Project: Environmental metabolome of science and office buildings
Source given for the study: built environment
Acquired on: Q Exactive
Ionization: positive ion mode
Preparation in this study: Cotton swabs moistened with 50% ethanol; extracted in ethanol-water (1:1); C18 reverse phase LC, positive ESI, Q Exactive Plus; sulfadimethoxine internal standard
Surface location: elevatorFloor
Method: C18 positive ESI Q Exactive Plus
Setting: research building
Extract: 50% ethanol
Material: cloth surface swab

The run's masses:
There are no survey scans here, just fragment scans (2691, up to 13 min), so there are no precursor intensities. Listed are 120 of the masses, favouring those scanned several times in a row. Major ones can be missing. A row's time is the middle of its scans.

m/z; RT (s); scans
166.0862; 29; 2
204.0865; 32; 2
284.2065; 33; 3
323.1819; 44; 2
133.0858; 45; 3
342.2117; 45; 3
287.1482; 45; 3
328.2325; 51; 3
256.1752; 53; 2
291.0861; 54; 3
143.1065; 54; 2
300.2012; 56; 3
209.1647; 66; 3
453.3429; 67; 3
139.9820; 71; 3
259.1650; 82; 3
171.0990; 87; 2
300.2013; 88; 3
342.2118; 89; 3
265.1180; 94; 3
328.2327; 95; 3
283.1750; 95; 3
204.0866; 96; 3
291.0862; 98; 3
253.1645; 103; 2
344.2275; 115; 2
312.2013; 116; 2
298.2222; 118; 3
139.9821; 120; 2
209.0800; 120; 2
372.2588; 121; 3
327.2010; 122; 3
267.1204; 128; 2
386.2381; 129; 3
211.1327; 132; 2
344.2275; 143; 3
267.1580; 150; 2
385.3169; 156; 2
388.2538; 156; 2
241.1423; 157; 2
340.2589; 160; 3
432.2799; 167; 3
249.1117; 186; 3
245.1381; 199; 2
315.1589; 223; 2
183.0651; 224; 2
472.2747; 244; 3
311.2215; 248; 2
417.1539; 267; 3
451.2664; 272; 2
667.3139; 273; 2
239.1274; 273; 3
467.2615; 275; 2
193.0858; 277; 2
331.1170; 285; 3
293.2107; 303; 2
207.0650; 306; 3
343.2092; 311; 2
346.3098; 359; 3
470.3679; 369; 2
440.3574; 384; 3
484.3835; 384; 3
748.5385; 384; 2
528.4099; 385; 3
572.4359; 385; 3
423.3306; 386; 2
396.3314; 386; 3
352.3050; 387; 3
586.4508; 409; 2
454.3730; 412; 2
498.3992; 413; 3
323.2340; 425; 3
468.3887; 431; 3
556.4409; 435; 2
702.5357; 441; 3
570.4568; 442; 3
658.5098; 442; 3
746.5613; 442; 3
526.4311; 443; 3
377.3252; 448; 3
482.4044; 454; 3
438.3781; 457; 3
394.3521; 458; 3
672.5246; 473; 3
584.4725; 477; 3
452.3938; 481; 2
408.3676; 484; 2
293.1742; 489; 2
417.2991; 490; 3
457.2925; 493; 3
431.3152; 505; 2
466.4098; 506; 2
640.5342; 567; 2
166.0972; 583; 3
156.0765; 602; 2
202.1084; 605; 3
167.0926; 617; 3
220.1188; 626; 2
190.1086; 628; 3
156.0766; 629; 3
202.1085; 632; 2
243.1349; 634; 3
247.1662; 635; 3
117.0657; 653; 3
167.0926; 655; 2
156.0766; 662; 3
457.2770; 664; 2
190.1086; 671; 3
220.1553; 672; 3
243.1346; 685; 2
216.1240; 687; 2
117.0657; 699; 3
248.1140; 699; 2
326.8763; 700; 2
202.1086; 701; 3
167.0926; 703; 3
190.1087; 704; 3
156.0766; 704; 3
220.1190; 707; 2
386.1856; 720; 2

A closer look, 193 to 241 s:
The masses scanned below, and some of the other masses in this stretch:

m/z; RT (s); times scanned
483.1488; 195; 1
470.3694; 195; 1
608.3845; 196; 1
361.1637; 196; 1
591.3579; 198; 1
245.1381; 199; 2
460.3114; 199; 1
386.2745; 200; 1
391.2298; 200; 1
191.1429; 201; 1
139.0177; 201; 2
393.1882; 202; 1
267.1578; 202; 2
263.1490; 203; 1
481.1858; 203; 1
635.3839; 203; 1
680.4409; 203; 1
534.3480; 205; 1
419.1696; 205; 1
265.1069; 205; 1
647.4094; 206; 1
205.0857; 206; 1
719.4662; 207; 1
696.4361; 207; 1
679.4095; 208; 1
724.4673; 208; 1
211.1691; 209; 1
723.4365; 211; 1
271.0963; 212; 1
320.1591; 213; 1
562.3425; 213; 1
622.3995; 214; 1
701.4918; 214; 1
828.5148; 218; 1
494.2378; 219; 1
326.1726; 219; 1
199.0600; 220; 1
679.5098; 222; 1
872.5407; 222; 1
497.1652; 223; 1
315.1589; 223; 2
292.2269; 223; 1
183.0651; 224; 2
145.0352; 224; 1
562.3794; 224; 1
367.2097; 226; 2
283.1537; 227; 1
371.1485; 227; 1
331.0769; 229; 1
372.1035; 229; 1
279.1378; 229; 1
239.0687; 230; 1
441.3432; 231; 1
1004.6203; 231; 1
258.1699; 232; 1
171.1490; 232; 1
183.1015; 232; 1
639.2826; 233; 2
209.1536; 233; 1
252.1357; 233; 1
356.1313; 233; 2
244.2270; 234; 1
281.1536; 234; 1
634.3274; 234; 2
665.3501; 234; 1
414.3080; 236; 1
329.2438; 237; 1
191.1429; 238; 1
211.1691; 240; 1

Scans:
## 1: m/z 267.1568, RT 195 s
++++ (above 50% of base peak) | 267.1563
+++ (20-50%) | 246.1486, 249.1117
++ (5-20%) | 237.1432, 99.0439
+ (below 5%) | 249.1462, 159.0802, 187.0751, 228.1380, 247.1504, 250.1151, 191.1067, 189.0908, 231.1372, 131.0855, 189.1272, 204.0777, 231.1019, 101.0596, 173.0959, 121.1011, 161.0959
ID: Composition C13H24NaO4+; not identified further. Another ion of the same compound would help confirm this.

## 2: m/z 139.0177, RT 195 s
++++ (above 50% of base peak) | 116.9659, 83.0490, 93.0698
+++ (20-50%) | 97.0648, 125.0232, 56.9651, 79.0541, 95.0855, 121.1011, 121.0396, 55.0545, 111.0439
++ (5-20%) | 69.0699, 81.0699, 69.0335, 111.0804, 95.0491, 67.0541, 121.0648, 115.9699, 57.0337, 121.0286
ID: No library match. Formula: undetermined. By mass alone: 57.0337 C3H5O+, 55.0545 C4H7+.

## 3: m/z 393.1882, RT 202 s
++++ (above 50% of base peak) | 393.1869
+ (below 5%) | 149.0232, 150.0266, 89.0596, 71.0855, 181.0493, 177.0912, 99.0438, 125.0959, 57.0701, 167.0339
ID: Best ion formula, uncertain: C19H30NaO7+. Another ion of the same compound would help confirm this.
Peak assignments:
- m/z 57.0701 C4H9+
- m/z 71.0855 C5H11+
- m/z 89.0596 C4H9O2+
- m/z 99.0438 C5H7O2+
- m/z 125.0959 C8H13O+
- m/z 149.0232 C8H5O3+
- m/z 167.0339 C8H7O4+
- m/z 177.0912 C11H13O2+
- m/z 181.0493 C9H9O4+
- m/z 393.1869 precursor

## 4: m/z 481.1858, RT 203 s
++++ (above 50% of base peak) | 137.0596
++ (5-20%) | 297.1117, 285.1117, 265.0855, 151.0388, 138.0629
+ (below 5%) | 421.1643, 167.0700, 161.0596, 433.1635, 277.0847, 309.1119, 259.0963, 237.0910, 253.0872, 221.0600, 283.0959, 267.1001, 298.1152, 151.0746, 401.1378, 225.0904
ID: Likely formula C27H28O8 ([M+H]+, ion C27H29O8+).
Peak assignments:
- m/z 137.0596 C8H9O2+
- m/z 151.0388 C8H7O3+
- m/z 265.0855 C17H13O3+
- m/z 285.1117 C17H17O4+
- m/z 297.1117 C18H17O4+
- m/z 421.1643 C25H25O6+ (C2H4O2 lost)

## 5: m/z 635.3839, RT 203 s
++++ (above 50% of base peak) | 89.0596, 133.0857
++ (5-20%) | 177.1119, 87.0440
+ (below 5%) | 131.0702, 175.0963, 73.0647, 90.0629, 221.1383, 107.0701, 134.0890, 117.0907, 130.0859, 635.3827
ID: Likely HO-PEG14-OH, OCCOCCOCCOCCOCCOCCOCCOCCOCCOCCOCCOCCOCCOCCO (C28H58O15, [M+H]+).
Peak assignments:
- m/z 87.0440 C4H7O2+
- m/z 89.0596 C4H9O2+ from *CCOCCO
- m/z 131.0702 C6H11O3+
- m/z 133.0857 C6H13O3+ from *CCOCCOCCO
- m/z 177.1119 C8H17O4+ from *CCOCCOCCOCCO
- m/z 635.3827 precursor
Chance of each structure for C28H58O15 [M+H]+:
- HO-PEG14-OH, OCCOCCOCCOCCOCCOCCOCCOCCOCCOCCOCCOCCOCCOCCO, p=0.83
- none of these, p=0.17

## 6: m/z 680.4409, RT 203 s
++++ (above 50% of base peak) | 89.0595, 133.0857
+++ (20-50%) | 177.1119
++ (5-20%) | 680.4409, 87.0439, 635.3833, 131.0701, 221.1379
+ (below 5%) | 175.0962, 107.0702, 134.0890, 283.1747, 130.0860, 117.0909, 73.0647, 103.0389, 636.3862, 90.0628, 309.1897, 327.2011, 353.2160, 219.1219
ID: Likely formula C30H62O15 ([M+NH4]+, ion C30H66NO15+).
Peak assignments:
- m/z 87.0439 C4H7O2+
- m/z 89.0595 C4H9O2+
- m/z 131.0701 C6H11O3+
- m/z 133.0857 C6H13O3+
- m/z 175.0962 C8H15O4+
- m/z 177.1119 C8H17O4+
- m/z 221.1379 C10H21O5+
- m/z 635.3833 C28H59O15+ (C2H7N lost)
- m/z 680.4409 precursor
Chance of each structure for C30H62O15 [M+NH4]+:
- CCOCCOCCOCCOCCOCCOCCOCCOCCOCCOCCOCCOCCOCCOCCO, p=0.43
- OCCOCCOCCOCCOCCOCCOCCCCOCCOCCOCCOCCOCCOCCOCCO, p=0.17
- none of these, p=0.40

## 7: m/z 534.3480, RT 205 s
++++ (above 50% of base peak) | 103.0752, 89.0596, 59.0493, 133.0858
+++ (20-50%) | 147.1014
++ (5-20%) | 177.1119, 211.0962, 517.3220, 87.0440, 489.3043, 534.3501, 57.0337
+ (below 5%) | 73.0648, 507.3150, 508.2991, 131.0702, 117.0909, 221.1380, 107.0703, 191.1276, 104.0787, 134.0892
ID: Likely COCCOCCOCCOCCOCCOCCOCCOCCOCCOCCOCCO (C23H48O12, [M+NH4]+). Likely class: Organooxygen compounds.
Peak assignments:
- m/z 57.0337 C3H5O+
- m/z 59.0493 C3H7O+
- m/z 73.0648 C4H9O+
- m/z 87.0440 C4H7O2+
- m/z 89.0596 C4H9O2+
- m/z 103.0752 C5H11O2+ from *CCOCCOC
- m/z 133.0858 C6H13O3+
- m/z 147.1014 C7H15O3+ from *CCOCCOCCOC
- m/z 177.1119 C8H17O4+
- m/z 211.0962 C11H15O4+
- m/z 517.3220 C23H49O12+ (NH3 lost)
- m/z 534.3501 precursor
Chance of each structure for C23H48O12 [M+NH4]+:
- COCCOCCOCCOCCOCCOCCOCCOCCOCCOCCOCCO, p=0.72
- none of these, p=0.28

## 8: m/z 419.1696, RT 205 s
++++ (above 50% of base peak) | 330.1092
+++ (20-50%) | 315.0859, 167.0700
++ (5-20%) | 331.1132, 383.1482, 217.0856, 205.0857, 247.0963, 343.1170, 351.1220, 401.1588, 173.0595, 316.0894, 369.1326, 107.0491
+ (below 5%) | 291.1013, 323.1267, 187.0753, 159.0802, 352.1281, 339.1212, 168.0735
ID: [M+H]+ of C22H26O8; probably syringaresinol, COc1cc(C2OCC3C(c4cc(OC)c(O)c(OC)c4)OCC23)cc(OC)c1O or a near isomer.
Peak assignments:
- m/z 107.0491 C7H7O+
- m/z 167.0700 C9H11O3+
- m/z 173.0595 C11H9O2+
- m/z 187.0753 C12H11O2+
- m/z 205.0857 C12H13O3+
- m/z 217.0856 C13H13O3+
- m/z 247.0963 C14H15O4+
- m/z 291.1013 C19H15O3+
- m/z 315.0859 C17H15O6+
- m/z 323.1267 C20H19O4+
- m/z 330.1092 C18H18O6+•
- m/z 343.1170 C19H19O6+ (C3H8O2 lost)
- m/z 351.1220 C21H19O5+
- m/z 369.1326 C21H21O6+
- m/z 383.1482 C22H23O6+ (2 H2O lost)
- m/z 401.1588 C22H25O7+ (H2O lost)
Chance of each structure for C22H26O8 [M+H]+:
- syringaresinol, COc1cc(C2OCC3C(c4cc(OC)c(O)c(OC)c4)OCC23)cc(OC)c1O, p=0.43
- none of these, p=0.57

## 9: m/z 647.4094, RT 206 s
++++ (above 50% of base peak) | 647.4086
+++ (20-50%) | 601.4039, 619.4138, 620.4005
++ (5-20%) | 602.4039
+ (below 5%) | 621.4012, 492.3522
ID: Likely formula C31H56N6O7 ([M+Na]+, ion C31H56N6NaO7+). Another ion of the same compound would help confirm this.
Peak assignments:
- m/z 601.4039 C30H54N6NaO5+ (CH2O2 lost)
- m/z 619.4138 C30H56N6NaO6+ (CO lost)
- m/z 620.4005 C30H55N5NaO7+ (HCN lost)
- m/z 647.4086 precursor

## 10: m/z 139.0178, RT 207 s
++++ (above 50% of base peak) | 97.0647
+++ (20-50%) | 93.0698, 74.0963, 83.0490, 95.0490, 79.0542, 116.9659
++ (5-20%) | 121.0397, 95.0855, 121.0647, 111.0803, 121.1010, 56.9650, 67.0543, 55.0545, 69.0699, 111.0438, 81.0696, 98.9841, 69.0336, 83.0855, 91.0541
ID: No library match. Formula: undetermined. By mass alone: 55.0545 C4H7+.

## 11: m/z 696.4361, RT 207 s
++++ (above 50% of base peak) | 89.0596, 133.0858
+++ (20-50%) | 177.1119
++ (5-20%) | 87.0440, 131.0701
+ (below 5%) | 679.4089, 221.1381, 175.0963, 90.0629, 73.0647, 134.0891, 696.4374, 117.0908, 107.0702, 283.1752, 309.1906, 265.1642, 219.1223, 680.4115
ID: Likely HO-PEG15-OH, OCCOCCOCCOCCOCCOCCOCCOCCOCCOCCOCCOCCOCCOCCOCCO (C30H62O16, [M+NH4]+).
Peak assignments:
- m/z 87.0440 C4H7O2+
- m/z 89.0596 C4H9O2+ from *CCOCCO
- m/z 131.0701 C6H11O3+
- m/z 133.0858 C6H13O3+ from *CCOCCOCCO
- m/z 177.1119 C8H17O4+ from *CCOCCOCCOCCO
- m/z 221.1381 C10H21O5+ from *CCOCCOCCOCCOCCO
- m/z 679.4089 C30H63O16+ (NH3 lost)
- m/z 696.4374 precursor
Chance of each structure for C30H62O16 [M+NH4]+:
- HO-PEG15-OH, OCCOCCOCCOCCOCCOCCOCCOCCOCCOCCOCCOCCOCCOCCOCCO, p=0.89
- none of these, p=0.11

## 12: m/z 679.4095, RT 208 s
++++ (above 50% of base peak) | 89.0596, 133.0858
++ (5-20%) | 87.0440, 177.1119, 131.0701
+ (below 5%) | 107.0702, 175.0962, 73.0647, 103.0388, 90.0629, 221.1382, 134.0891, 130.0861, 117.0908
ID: Appears at about the same time as scan 11, and together they fit one molecule, C30H62O16, as [M+NH4]+ there and [M+H]+ here. Likely HO-PEG15-OH, OCCOCCOCCOCCOCCOCCOCCOCCOCCOCCOCCOCCOCCOCCOCCO (C30H62O16, [M+H]+).
Peak assignments:
- m/z 87.0440 C4H7O2+
- m/z 89.0596 C4H9O2+ from *CCOCCO
- m/z 131.0701 C6H11O3+
- m/z 133.0858 C6H13O3+ from *CCOCCOCCO
- m/z 177.1119 C8H17O4+ from *CCOCCOCCOCCO
Chance of each structure for C30H62O16 [M+H]+:
- HO-PEG15-OH, OCCOCCOCCOCCOCCOCCOCCOCCOCCOCCOCCOCCOCCOCCOCCO, p=0.86
- none of these, p=0.14

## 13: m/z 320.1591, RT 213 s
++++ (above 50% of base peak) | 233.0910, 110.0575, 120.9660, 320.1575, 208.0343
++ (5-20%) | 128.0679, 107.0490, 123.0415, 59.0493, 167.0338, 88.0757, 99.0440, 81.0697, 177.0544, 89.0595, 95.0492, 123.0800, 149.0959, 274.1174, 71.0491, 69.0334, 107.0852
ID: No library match. Formula: undetermined. By mass alone: 149.0959 C10H13O+, 123.0800 C8H11O+, 107.0852 C8H11+, 107.0490 C7H7O+, 99.0440 C5H7O2+, 95.0492 C6H7O+, 89.0595 C4H9O2+, 88.0757 C4H10NO+, 81.0697 C6H9+, 71.0491 C4H7O+, 69.0334 C4H5O+, 59.0493 C3H7O+.

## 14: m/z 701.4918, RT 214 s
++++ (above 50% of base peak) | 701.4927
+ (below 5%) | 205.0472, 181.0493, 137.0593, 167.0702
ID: Likely formula C36H66N6O6 ([M+Na]+, ion C36H66N6NaO6+). Another ion of the same compound would help confirm this.
Peak assignments:
- m/z 137.0593 C8H9O2+
- m/z 167.0702 C9H11O3+
- m/z 181.0493 C9H9O4+
- m/z 701.4927 precursor

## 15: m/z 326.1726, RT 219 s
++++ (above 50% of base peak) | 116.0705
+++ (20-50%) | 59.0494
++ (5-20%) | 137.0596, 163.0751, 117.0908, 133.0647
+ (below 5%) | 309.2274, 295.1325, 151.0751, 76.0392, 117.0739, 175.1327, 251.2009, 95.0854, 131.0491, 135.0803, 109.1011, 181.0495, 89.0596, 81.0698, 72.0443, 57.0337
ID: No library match. Formula: undetermined. By mass alone: 117.0908 C6H13O2+, 116.0705 C5H10NO2+, 59.0494 C3H7O+.

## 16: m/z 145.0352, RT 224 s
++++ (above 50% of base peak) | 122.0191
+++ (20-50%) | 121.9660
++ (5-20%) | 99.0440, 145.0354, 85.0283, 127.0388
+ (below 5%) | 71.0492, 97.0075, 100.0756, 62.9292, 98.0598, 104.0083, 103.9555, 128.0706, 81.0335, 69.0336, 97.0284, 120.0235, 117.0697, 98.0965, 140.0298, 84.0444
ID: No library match. Formula: undetermined. By mass alone: 99.0440 C5H7O2+, 85.0283 C4H5O2+.

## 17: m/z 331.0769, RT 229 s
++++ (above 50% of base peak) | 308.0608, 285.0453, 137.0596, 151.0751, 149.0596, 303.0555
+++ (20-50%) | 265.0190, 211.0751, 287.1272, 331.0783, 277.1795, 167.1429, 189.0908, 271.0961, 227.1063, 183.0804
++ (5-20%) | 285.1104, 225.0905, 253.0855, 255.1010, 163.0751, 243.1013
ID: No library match. Formula: undetermined. By mass alone: 137.0596 C8H9O2+.

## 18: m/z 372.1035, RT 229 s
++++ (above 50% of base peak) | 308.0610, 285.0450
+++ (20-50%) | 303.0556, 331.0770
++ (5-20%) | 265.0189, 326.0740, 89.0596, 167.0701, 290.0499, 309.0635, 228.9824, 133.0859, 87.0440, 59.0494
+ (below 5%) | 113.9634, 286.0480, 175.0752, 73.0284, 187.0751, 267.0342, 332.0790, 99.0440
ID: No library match. Formula: undetermined. By mass alone: 133.0859 C6H13O3+, 89.0596 C4H9O2+, 87.0440 C4H7O2+, 59.0494 C3H7O+.

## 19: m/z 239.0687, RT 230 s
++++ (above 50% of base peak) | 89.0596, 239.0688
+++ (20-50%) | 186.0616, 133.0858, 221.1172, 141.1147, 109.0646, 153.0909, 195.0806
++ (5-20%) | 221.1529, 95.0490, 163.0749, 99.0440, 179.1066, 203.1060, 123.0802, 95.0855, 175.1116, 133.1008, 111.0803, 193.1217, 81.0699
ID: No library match. Formula: undetermined. By mass alone: 133.0858 C6H13O3+, 111.0803 C7H11O+, 109.0646 C7H9O+, 99.0440 C5H7O2+, 95.0855 C7H11+, 95.0490 C6H7O+, 89.0596 C4H9O2+, 81.0699 C6H9+. Possible markers: 133.0858 (polyethylene glycol unit), 89.0596 (polyethylene glycol unit).

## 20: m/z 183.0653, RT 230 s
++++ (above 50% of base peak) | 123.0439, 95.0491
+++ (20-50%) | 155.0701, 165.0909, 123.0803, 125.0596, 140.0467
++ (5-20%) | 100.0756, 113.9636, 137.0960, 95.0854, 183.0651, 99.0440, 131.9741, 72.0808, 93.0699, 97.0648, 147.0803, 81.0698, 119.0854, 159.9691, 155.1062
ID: [M+H]+ of C9H10O4; a weak lead is Syringaldehyde, COc1cc(C=O)cc(OC)c1O or something close to it.
Peak assignments:
- m/z 81.0698 C6H9+
- m/z 93.0699 C7H9+ (C2H2O4 lost)
- m/z 95.0491 C6H7O+ (C3H4O3 lost)
- m/z 95.0854 C7H11+ (C2O4 lost)
- m/z 97.0648 C6H9O+ (C3H2O3 lost)
- m/z 99.0440 C5H7O2+ (C4H4O2 lost)
- m/z 123.0439 C7H7O2+ (C2H4O2 lost)
- m/z 125.0596 C7H9O2+ (C2H2O2 lost)
- m/z 140.0467 C7H8O3+•
- m/z 155.0701 C8H11O3+ (CO lost)
- m/z 183.0651 precursor
Chance of each structure for C9H10O4 [M+H]+:
- Syringaldehyde, COc1cc(C=O)cc(OC)c1O, p=0.35
- none of these, p=0.65

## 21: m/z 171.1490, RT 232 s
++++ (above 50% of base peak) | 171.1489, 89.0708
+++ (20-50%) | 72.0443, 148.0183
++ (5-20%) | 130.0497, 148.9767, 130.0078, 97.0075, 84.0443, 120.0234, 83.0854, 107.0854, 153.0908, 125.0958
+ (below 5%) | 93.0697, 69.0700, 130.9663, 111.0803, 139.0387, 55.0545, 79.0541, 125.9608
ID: Likely formula C9H18N2O ([M+H]+, ion C9H19N2O+).
Peak assignments:
- m/z 55.0545 C4H7+
- m/z 69.0700 C5H9+
- m/z 72.0443 C3H6NO+ (C6H13N lost)
- m/z 79.0541 C6H7+
- m/z 83.0854 C6H11+ (C3H8N2O lost)
- m/z 84.0443 C4H6NO+ (C5H13N lost)
- m/z 89.0708 C3H9N2O+ (C6H10 lost)
- m/z 93.0697 C7H9+
- m/z 107.0854 C8H11+
- m/z 111.0803 C7H11O+ (C2H8N2 lost)
- m/z 125.0958 C8H13O+ (CH6N2 lost)
- m/z 171.1489 precursor
Chance of each structure for C9H18N2O [M+H]+:
- 3-Cyclohexyl-1,1-dimethylurea, CN(C)C(=O)NC1CCCCC1, p=0.14
- none of these, p=0.86

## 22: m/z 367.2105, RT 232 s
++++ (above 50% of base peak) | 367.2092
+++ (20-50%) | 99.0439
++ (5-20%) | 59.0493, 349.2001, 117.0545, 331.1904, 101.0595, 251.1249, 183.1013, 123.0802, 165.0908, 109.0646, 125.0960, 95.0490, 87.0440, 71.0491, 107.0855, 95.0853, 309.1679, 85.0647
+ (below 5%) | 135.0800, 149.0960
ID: Best ion formula, uncertain: C18H32NaO6+.
Peak assignments:
- m/z 59.0493 C3H7O+
- m/z 71.0491 C4H7O+
- m/z 85.0647 C5H9O+
- m/z 87.0440 C4H7O2+
- m/z 95.0490 C6H7O+
- m/z 95.0853 C7H11+
- m/z 99.0439 C5H7O2+
- m/z 101.0595 C5H9O2+
- m/z 107.0855 C8H11+
- m/z 109.0646 C7H9O+
- m/z 117.0545 C5H9O3+
- m/z 123.0802 C8H11O+
- m/z 125.0960 C8H13O+
- m/z 135.0800 C9H11O+
- m/z 149.0960 C10H13O+
- m/z 165.0908 C10H13O2+
- m/z 183.1013 C10H15O3+
- m/z 251.1249 C12H20NaO4+
- m/z 309.1679 C15H26NaO5+ (C3H6O lost)
- m/z 367.2092 precursor

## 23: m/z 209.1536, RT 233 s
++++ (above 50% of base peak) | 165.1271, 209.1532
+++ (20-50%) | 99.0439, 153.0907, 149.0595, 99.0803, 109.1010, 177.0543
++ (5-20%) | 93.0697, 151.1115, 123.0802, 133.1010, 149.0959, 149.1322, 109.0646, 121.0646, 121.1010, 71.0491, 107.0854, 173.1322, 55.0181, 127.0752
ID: Likely formula C13H20O2 ([M+H]+, ion C13H21O2+).
Peak assignments:
- m/z 55.0181 C3H3O+
- m/z 71.0491 C4H7O+
- m/z 93.0697 C7H9+
- m/z 99.0439 C5H7O2+
- m/z 99.0803 C6H11O+
- m/z 107.0854 C8H11+
- m/z 109.0646 C7H9O+
- m/z 109.1010 C8H13+
- m/z 121.0646 C8H9O+ (C5H12O lost)
- m/z 121.1010 C9H13+ (C4H8O2 lost)
- m/z 123.0802 C8H11O+ (C5H10O lost)
- m/z 127.0752 C7H11O2+ (C6H10 lost)
- m/z 133.1010 C10H13+ (C3H8O2 lost)
- m/z 149.0959 C10H13O+ (C3H8O lost)
- m/z 149.1322 C11H17+ (C2H4O2 lost)
- m/z 151.1115 C10H15O+ (C3H6O lost)
- m/z 153.0907 C9H13O2+ (C4H8 lost)
- m/z 165.1271 C11H17O+ (C2H4O lost)
- m/z 173.1322 C13H17+ (2 H2O lost)
- m/z 209.1532 precursor

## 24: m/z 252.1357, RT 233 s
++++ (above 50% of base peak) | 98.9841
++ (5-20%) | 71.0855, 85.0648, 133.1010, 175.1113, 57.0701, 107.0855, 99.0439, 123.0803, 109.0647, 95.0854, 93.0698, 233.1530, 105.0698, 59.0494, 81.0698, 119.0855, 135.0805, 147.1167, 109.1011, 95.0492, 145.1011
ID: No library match. Formula candidates: C10H23NO4P+ 0.58. If C10H23NO4P+: fragment formulas: 135.0805 C9H11O+, 133.1010 C10H13+, 123.0803 C8H11O+, 119.0855 C9H11+, 109.1011 C8H13+, 109.0647 C7H9O+, 107.0855 C8H11+, 105.0698 C8H9+, 98.9841 H4O4P+, 95.0854 C7H11+, 95.0492 C6H7O+, 93.0698 C7H9+, 85.0648 C5H9O+, 81.0698 C6H9+, 71.0855 C5H11+, 59.0494 C3H7O+, 57.0701 C4H9+.

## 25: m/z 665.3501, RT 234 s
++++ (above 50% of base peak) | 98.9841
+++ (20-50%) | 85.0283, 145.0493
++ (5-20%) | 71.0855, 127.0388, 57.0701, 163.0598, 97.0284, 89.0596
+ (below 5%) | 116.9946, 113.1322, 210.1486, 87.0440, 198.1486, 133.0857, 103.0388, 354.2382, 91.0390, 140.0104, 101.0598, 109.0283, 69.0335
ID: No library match. Formula candidates: C33H54NaO12+ 0.25. By mass alone: 163.0598 C6H11O5+, 145.0493 C6H9O4+, 127.0388 C6H7O3+, 97.0284 C5H5O2+, 89.0596 C4H9O2+, 85.0283 C4H5O2+, 71.0855 C5H11+, 57.0701 C4H9+.

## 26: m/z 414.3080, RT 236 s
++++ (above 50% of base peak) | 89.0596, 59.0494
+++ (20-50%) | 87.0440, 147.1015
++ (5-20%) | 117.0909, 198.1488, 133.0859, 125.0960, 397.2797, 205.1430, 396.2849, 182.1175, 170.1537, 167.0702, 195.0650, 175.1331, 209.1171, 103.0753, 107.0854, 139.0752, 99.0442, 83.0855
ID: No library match. Formula: undetermined. By mass alone: 170.1537 C10H20NO+, 167.0702 C9H11O3+, 147.1015 C7H15O3+, 133.0859 C6H13O3+, 125.0960 C8H13O+, 117.0909 C6H13O2+, 107.0854 C8H11+, 103.0753 C5H11O2+, 99.0442 C5H7O2+, 89.0596 C4H9O2+, 87.0440 C4H7O2+, 83.0855 C6H11+, 59.0494 C3H7O+. Possible markers: 89.0596 (polyethylene glycol unit).

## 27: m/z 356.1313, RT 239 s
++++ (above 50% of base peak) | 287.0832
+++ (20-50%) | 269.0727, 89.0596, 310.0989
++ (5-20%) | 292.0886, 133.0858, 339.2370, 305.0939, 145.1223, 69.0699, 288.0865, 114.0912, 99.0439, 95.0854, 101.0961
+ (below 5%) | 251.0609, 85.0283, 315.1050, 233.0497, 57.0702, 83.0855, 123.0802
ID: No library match. Formula: undetermined. By mass alone: 145.1223 C8H17O2+, 133.0858 C6H13O3+, 114.0912 C6H12NO+, 101.0961 C6H13O+, 99.0439 C5H7O2+, 95.0854 C7H11+, 89.0596 C4H9O2+, 69.0699 C5H9+. Possible markers: 89.0596 (polyethylene glycol unit).

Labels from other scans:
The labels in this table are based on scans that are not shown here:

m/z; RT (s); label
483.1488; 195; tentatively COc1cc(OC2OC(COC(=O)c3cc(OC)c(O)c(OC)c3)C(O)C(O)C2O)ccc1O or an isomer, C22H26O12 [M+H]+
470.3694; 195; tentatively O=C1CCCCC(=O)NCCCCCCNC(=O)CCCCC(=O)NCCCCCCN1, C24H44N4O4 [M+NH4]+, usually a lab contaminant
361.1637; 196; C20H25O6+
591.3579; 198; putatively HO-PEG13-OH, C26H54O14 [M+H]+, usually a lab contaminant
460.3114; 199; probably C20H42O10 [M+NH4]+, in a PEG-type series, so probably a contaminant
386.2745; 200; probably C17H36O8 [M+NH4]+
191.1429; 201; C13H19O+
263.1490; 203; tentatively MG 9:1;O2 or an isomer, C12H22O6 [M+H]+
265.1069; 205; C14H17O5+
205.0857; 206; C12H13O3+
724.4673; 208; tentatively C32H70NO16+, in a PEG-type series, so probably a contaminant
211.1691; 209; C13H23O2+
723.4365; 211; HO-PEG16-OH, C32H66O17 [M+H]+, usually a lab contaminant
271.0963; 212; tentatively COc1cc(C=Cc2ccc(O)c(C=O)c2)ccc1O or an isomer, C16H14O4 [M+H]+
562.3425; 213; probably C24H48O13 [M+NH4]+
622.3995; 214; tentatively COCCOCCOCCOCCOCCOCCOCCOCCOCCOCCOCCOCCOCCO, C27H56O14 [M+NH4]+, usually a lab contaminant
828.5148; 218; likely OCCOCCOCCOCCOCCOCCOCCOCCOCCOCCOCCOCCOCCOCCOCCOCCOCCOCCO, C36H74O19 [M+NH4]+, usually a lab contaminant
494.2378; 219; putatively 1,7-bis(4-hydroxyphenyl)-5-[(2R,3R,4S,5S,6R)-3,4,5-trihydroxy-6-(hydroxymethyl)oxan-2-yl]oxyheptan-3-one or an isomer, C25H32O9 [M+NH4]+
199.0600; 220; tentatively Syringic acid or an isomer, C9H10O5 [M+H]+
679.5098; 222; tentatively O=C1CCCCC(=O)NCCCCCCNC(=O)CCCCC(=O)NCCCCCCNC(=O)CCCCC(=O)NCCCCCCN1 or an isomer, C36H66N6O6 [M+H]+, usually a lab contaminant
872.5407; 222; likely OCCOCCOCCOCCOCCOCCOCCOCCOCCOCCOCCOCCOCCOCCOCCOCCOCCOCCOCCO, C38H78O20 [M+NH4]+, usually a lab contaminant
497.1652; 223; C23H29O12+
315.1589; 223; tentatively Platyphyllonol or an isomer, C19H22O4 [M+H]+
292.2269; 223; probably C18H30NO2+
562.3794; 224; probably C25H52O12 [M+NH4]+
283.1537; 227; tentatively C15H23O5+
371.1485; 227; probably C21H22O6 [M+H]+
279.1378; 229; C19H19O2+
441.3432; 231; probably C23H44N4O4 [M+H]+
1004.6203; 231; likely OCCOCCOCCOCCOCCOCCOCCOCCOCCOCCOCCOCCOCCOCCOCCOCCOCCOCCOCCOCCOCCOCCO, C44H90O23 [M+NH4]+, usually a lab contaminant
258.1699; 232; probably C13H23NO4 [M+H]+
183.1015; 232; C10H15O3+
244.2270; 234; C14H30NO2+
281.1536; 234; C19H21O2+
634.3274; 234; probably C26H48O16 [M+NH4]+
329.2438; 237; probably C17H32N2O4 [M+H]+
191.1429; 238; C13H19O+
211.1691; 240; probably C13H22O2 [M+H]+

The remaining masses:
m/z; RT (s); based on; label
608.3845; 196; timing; probably [M+NH4]+ of the molecule that gives 591.3579 (putatively HO-PEG13-OH), usually a lab contaminant
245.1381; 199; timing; probably [M+H-H2O]+ of the molecule that gives 263.1490 (tentatively MG 9:1;O2 or an isomer)
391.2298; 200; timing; probably [M+Na]+ of the molecule that gives 386.2745 (C17H36O8)
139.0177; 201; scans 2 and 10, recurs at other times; unlabelled (perhaps background, or a peak's tail)
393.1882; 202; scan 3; tentatively C19H30NaO7+
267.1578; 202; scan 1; probably C13H24NaO4+
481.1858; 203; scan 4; probably C27H28O8 [M+H]+
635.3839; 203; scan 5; likely HO-PEG14-OH, C28H58O15 [M+H]+, usually a lab contaminant
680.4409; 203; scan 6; probably C30H62O15 [M+NH4]+, in a PEG-type series, so probably a contaminant
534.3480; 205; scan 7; likely COCCOCCOCCOCCOCCOCCOCCOCCOCCOCCOCCO, C23H48O12 [M+NH4]+, usually a lab contaminant
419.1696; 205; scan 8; likely syringaresinol or an isomer, C22H26O8 [M+H]+
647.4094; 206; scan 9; probably C31H56N6O7 [M+Na]+
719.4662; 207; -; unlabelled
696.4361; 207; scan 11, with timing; probably [M+NH4]+ of the molecule that gives 679.4095 (likely HO-PEG15-OH), usually a lab contaminant
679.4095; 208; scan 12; likely HO-PEG15-OH, C30H62O16 [M+H]+, usually a lab contaminant
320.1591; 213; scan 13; unlabelled
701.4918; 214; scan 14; probably C36H66N6O6 [M+Na]+
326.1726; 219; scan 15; unlabelled
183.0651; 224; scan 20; tentatively Syringaldehyde or an isomer, C9H10O4 [M+H]+
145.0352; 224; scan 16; unlabelled
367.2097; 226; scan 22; tentatively C18H32NaO6+
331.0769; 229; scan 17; unlabelled
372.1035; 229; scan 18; unlabelled
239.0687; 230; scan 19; unlabelled
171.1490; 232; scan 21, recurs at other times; probably C9H18N2O [M+H]+ (perhaps background, or a peak's tail)
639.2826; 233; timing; probably [M+Na]+ of the molecule that gives 634.3274 (C26H48O16)
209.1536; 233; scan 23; probably C13H20O2 [M+H]+
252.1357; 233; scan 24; unlabelled
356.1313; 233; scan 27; unlabelled
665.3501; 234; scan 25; unlabelled
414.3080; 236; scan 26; unlabelled

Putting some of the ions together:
- At 198 s, 2 masses probably come from one molecule, putatively HO-PEG13-OH (C26H54O14), usually a lab contaminant: 591.3579 [M+H]+ and 608.3845 [M+NH4]+.
- At 200 s, 2 masses probably come from one molecule, C17H36O8: 386.2745 [M+NH4]+ and 391.2298 [M+Na]+.
- At 203 s, 2 masses probably come from one molecule, tentatively MG 9:1;O2 or an isomer (C12H22O6): 263.1490 [M+H]+ and 245.1381 [M+H-H2O]+.
- At 208 s, 2 masses probably come from one molecule, likely HO-PEG15-OH (C30H62O16), usually a lab contaminant: 679.4095 [M+H]+ and 696.4361 [M+NH4]+.
- At 234 s, 2 masses probably come from one molecule, C26H48O16: 634.3274 [M+NH4]+ and 639.2826 [M+Na]+.